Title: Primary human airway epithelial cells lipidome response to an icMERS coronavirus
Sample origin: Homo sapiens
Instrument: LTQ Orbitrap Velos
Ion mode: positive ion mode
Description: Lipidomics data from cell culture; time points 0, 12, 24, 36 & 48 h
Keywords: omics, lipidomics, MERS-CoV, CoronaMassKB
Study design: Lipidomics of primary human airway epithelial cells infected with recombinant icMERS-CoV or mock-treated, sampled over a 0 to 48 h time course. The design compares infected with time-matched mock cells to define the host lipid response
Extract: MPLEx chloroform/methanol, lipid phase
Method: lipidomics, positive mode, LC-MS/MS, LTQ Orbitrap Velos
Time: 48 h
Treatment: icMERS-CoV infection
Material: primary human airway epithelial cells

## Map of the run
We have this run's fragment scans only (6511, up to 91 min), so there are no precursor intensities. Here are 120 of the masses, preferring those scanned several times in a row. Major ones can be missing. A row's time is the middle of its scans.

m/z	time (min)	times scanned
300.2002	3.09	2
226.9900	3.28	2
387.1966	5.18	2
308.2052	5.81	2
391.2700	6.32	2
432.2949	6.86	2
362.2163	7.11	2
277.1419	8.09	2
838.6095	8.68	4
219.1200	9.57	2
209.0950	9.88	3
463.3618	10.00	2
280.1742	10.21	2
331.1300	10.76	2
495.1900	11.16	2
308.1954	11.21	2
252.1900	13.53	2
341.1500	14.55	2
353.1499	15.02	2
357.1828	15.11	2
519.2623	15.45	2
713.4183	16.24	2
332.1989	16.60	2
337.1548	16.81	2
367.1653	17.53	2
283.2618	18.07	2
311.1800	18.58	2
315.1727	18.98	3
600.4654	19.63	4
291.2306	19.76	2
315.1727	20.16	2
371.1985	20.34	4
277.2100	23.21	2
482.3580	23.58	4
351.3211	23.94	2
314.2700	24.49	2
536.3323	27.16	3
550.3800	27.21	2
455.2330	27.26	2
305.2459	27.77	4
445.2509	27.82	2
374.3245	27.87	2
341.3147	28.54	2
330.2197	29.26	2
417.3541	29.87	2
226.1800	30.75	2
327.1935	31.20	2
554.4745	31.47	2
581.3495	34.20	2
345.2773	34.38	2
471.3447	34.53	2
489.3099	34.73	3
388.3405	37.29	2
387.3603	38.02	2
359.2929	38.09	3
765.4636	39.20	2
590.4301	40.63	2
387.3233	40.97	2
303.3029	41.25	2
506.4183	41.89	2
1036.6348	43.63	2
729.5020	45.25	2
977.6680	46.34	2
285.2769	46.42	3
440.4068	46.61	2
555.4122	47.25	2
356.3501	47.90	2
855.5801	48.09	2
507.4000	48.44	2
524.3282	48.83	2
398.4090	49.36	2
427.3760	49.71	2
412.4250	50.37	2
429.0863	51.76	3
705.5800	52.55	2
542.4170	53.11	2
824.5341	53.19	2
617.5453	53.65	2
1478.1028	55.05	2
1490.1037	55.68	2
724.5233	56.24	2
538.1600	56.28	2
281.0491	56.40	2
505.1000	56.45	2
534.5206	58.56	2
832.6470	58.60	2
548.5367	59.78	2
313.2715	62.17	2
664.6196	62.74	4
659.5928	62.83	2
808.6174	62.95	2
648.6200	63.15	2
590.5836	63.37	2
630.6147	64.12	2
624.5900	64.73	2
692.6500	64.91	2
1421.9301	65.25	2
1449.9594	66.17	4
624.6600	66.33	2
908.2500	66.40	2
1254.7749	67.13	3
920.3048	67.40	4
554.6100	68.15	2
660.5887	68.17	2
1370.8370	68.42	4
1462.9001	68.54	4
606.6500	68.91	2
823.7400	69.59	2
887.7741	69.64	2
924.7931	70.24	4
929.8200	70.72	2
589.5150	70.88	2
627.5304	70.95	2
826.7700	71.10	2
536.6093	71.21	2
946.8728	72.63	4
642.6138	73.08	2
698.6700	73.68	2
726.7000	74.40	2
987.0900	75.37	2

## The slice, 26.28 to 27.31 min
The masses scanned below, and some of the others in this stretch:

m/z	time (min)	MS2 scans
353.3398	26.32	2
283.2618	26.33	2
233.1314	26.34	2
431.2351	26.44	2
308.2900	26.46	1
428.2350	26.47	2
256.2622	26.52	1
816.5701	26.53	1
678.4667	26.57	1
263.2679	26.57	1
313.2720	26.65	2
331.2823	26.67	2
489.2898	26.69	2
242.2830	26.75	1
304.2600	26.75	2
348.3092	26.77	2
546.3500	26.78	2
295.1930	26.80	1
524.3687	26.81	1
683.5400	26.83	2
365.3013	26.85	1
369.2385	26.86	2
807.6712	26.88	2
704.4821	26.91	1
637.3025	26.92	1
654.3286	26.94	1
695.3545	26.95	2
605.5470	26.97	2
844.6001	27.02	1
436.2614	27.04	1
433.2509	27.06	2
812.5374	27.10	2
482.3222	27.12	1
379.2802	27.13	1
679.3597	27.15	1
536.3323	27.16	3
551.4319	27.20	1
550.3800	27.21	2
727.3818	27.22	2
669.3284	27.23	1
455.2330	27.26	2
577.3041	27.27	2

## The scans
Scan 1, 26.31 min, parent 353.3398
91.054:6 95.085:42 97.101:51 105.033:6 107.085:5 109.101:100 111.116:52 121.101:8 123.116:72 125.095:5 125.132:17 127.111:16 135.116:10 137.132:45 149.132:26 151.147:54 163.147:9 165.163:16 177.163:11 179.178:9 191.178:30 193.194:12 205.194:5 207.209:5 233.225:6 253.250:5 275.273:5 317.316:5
Ion C23H45O2+, likely [M+H]+ of C23H44O2; structure open.
Peaks:
91.054 C7H7+
95.085 C7H11+
97.101 C7H13+
107.085 C8H11+
109.101 C8H13+
111.116 C8H15+
121.101 C9H13+
123.116 C9H15+
125.095 C8H13O+
125.132 C9H17+
127.111 C8H15O+
135.116 C10H15+
137.132 C10H17+
149.132 C11H17+
151.147 C11H19+
163.147 C12H19+
165.163 C12H21+
177.163 C13H21+
179.178 C13H23+
191.178 C14H23+
193.194 C14H25+
207.209 C15H27+
253.250 C17H33O+
275.273 C20H35+

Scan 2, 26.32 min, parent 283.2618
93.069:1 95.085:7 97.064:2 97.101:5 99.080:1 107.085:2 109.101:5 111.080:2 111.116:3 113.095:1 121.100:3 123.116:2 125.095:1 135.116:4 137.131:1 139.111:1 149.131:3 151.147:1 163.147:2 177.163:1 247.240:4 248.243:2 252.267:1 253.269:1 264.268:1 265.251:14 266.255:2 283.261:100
Ion C18H35O2+, likely [M+H]+ of C18H34O2; structure open.
Peaks:
93.069 C7H9+
95.085 C7H11+
97.064 C6H9O+
97.101 C7H13+
99.080 C6H11O+
107.085 C8H11+
109.101 C8H13+
111.080 C7H11O+
111.116 C8H15+
113.095 C7H13O+
121.100 C9H13+
123.116 C9H15+
125.095 C8H13O+
135.116 C10H15+
137.131 C10H17+
139.111 C9H15O+
149.131 C11H17+
151.147 C11H19+
247.240 C18H31+ (2 H2O lost)
265.251 C18H33O+ (H2O lost)
283.261 C18H35O2+ precursor

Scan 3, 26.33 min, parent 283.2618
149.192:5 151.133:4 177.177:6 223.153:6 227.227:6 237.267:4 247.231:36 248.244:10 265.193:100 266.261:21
Ion formula probably C18H35O2+. Much of the strong signal is not assigned to this ion.

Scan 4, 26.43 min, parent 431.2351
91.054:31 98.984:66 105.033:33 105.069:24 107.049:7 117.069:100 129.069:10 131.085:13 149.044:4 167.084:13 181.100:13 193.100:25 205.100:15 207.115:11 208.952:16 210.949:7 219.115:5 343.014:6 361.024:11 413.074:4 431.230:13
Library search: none. No formula scored well. Low-mass fragments fit 131.085 C10H11+, 129.069 C10H9+, 117.069 C9H9+, 107.049 C7H7O+, 105.069 C8H9+, 91.054 C7H7+.

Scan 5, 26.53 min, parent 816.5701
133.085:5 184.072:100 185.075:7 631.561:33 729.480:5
Fragments are those of a phosphatidylserine. Mass fits PS 38:2, C44H82NO10P, as [M+H]+. Sum composition; the individual chains are not resolved.
Peaks:
631.561 C41H75O4+

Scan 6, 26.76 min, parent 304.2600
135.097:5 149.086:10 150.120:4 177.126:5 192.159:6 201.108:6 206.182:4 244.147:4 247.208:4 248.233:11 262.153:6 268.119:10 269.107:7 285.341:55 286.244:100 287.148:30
Ion formula probably C18H35NNaO+. This ion alone may not settle the call. Much of the strong signal is not assigned to this ion.

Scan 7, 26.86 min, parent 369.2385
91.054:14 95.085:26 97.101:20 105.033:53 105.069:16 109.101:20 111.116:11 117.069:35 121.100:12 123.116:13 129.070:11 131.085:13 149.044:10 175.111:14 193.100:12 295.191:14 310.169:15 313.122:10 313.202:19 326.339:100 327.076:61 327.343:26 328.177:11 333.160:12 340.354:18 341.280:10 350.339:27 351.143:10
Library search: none. No formula scored well. Low-mass fragments fit 131.085 C10H11+, 129.070 C10H9+, 123.116 C9H15+, 121.100 C9H13+, 117.069 C9H9+, 111.116 C8H15+, 109.101 C8H13+, 105.069 C8H9+, 97.101 C7H13+, 95.085 C7H11+, 91.054 C7H7+.

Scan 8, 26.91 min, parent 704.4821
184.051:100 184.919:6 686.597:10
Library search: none. Formula candidates: C37H71NO9P+ 0.12.

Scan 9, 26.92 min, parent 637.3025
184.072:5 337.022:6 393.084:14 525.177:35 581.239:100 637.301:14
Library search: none. Formula candidates: C29H49O15+ 0.76. Top candidate: [M+H]+ of C29H48O15. Assuming C29H49O15+: peaks explained: 581.239 C25H41O15+, 525.177 C21H33O15+, 393.084 C11H21O15+. Mass differences fit C4H8 to 581.239.

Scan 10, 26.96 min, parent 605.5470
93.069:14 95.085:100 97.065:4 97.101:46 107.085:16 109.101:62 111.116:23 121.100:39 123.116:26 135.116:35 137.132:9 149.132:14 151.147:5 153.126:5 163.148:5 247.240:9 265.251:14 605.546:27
Composition C39H73O4+; not identified further. Likely class: Glycerolipids.
Peaks:
93.069 C7H9+
95.085 C7H11+
97.065 C6H9O+
97.101 C7H13+
107.085 C8H11+
109.101 C8H13+
111.116 C8H15+
121.100 C9H13+
123.116 C9H15+
135.116 C10H15+
137.132 C10H17+
149.132 C11H17+
151.147 C11H19+
153.126 C10H17O+
163.148 C12H19+
247.240 C18H31+
265.251 C18H33O+
605.546 C39H73O4+ precursor

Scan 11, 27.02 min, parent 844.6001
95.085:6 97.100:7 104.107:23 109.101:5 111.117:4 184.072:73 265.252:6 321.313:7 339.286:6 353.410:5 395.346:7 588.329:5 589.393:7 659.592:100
phosphatidylserine; PS 40:2; C46H86NO10P; [M+H]+. Only the total of carbons and double bonds is known.
Peaks:
95.085 C7H11+
97.100 C7H13+
109.101 C8H13+
111.117 C8H15+
265.252 C18H33O+
321.313 C22H41O+
339.286 C21H39O3+
588.329 C29H51NO9P+
659.592 C43H79O4+

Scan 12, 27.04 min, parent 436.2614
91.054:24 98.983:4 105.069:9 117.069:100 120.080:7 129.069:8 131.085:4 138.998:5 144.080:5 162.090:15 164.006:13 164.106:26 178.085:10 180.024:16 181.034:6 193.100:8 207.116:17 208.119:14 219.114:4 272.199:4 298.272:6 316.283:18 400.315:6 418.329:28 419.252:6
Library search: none. No formula scored well. Low-mass fragments fit 144.080 C10H10N+, 129.069 C10H9+, 120.080 C8H10N+, 117.069 C9H9+, 105.069 C8H9+, 91.054 C7H7+.

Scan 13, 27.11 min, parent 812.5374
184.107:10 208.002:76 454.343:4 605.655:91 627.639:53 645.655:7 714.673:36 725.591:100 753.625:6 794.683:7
Ion formula probably C42H80NNaO10P+. Much of the strong signal is not assigned to this ion.

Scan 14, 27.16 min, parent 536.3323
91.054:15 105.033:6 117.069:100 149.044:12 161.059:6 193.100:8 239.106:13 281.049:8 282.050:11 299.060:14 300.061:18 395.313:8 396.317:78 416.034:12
Composition C26H51NO8P+; not identified further. Likely class: Glycerophospholipids. This scan alone may not settle the call.
Peaks:
91.054 C7H7+
105.033 C7H5O+
117.069 C9H9+
149.044 C5H9O5+
161.059 C10H9O2+
193.100 C15H13+
239.106 C16H15O2+
395.313 C24H43O4+

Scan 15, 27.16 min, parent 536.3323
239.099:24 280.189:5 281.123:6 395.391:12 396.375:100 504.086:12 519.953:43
Probably PE 21:1, C26H50NO8P, as [M+H]+. This scan alone may not settle the call.
Peaks:
280.189 C16H26NO3+

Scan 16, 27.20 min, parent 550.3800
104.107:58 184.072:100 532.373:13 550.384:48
Lipid LPC 20:1 (C28H56NO7P, [M+H]+); chains and positions are not fixed.
Peaks:
104.107 C5H14NO+
184.072 C5H15NO4P+
532.373 C28H55NO6P+ (H2O lost)
550.384 C28H57NO7P+ precursor

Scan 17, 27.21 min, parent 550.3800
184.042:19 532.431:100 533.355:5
Composition C28H57NO7P+; not identified further. This scan alone may not settle the call. Much of the strong signal is not assigned to this ion.

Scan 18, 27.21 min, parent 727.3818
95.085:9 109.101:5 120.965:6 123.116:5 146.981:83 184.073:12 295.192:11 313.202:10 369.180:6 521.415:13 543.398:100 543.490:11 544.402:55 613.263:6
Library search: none. No formula scored well. Low-mass fragments fit 123.116 C9H15+, 109.101 C8H13+, 95.085 C7H11+.

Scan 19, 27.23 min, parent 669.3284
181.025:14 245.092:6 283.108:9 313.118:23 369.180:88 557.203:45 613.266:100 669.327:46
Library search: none. Formula candidates: C34H55O9P2+ 0.16. Mass differences fit C4H8 to 613.266.

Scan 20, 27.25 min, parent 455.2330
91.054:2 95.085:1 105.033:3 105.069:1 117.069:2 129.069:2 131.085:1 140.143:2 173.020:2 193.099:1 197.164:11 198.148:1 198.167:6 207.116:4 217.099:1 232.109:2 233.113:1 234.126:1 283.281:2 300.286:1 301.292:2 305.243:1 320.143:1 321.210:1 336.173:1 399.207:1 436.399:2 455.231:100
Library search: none. No formula scored well. Low-mass fragments fit 140.143 C9H18N+, 131.085 C10H11+, 129.069 C10H9+, 117.069 C9H9+, 105.069 C8H9+, 95.085 C7H11+, 91.054 C7H7+.

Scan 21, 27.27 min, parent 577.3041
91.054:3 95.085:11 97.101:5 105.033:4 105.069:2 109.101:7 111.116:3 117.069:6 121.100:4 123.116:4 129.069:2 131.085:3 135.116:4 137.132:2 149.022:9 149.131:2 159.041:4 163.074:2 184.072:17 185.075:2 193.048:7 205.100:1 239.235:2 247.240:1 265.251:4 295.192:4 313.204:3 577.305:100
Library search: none. No formula scored well. Low-mass fragments fit 149.131 C11H17+, 137.132 C10H17+, 135.116 C10H15+, 131.085 C10H11+, 129.069 C10H9+, 123.116 C9H15+, 121.100 C9H13+, 117.069 C9H9+, 111.116 C8H15+, 109.101 C8H13+, 105.069 C8H9+, 97.101 C7H13+, 95.085 C7H11+, 91.054 C7H7+.

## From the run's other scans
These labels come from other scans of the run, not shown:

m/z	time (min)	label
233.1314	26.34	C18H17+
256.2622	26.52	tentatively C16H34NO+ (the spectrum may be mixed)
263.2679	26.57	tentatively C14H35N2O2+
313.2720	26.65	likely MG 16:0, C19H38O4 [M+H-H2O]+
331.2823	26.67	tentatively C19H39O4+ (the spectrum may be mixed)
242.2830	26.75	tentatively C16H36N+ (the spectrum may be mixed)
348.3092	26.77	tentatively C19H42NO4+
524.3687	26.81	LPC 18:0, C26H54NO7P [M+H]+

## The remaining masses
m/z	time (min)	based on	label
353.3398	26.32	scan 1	probably C23H44O2 [M+H]+
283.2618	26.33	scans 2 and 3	probably C18H34O2 [M+H]+
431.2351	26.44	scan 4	not assigned
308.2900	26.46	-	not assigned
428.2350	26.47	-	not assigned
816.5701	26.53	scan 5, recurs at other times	PS 38:2, C44H82NO10P [M+H]+ (perhaps background, or a peak's tail)
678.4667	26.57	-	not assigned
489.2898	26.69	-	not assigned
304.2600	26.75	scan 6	tentatively C18H35NNaO+ (the spectrum may be mixed)
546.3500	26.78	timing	probably [M+Na]+ of the molecule that gives 524.3687 (LPC 18:0)
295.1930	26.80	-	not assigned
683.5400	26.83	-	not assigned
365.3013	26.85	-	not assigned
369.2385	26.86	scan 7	not assigned
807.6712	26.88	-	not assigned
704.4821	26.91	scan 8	not assigned
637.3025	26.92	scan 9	not assigned
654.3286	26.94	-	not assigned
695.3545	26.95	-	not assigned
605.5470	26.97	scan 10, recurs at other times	C39H73O4+ (perhaps background, or a peak's tail)
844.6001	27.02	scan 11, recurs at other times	PS 40:2, C46H86NO10P [M+H]+ (perhaps background, or a peak's tail)
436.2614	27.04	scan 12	not assigned
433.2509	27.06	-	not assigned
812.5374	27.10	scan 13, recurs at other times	tentatively C42H80NNaO10P+ (the spectrum may be mixed) (perhaps background, or a peak's tail)
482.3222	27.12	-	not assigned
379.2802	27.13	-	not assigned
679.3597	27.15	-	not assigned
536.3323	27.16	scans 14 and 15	likely PE 21:1, C26H50NO8P [M+H]+
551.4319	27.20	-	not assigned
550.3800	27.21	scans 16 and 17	LPC 20:1, C28H56NO7P [M+H]+
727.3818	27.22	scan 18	not assigned
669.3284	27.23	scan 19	not assigned
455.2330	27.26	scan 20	not assigned
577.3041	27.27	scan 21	not assigned

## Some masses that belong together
- At 26.81 min, 2 masses probably come from one molecule, LPC 18:0 (C26H54NO7P): 524.3687 [M+H]+ and 546.3500 [M+Na]+.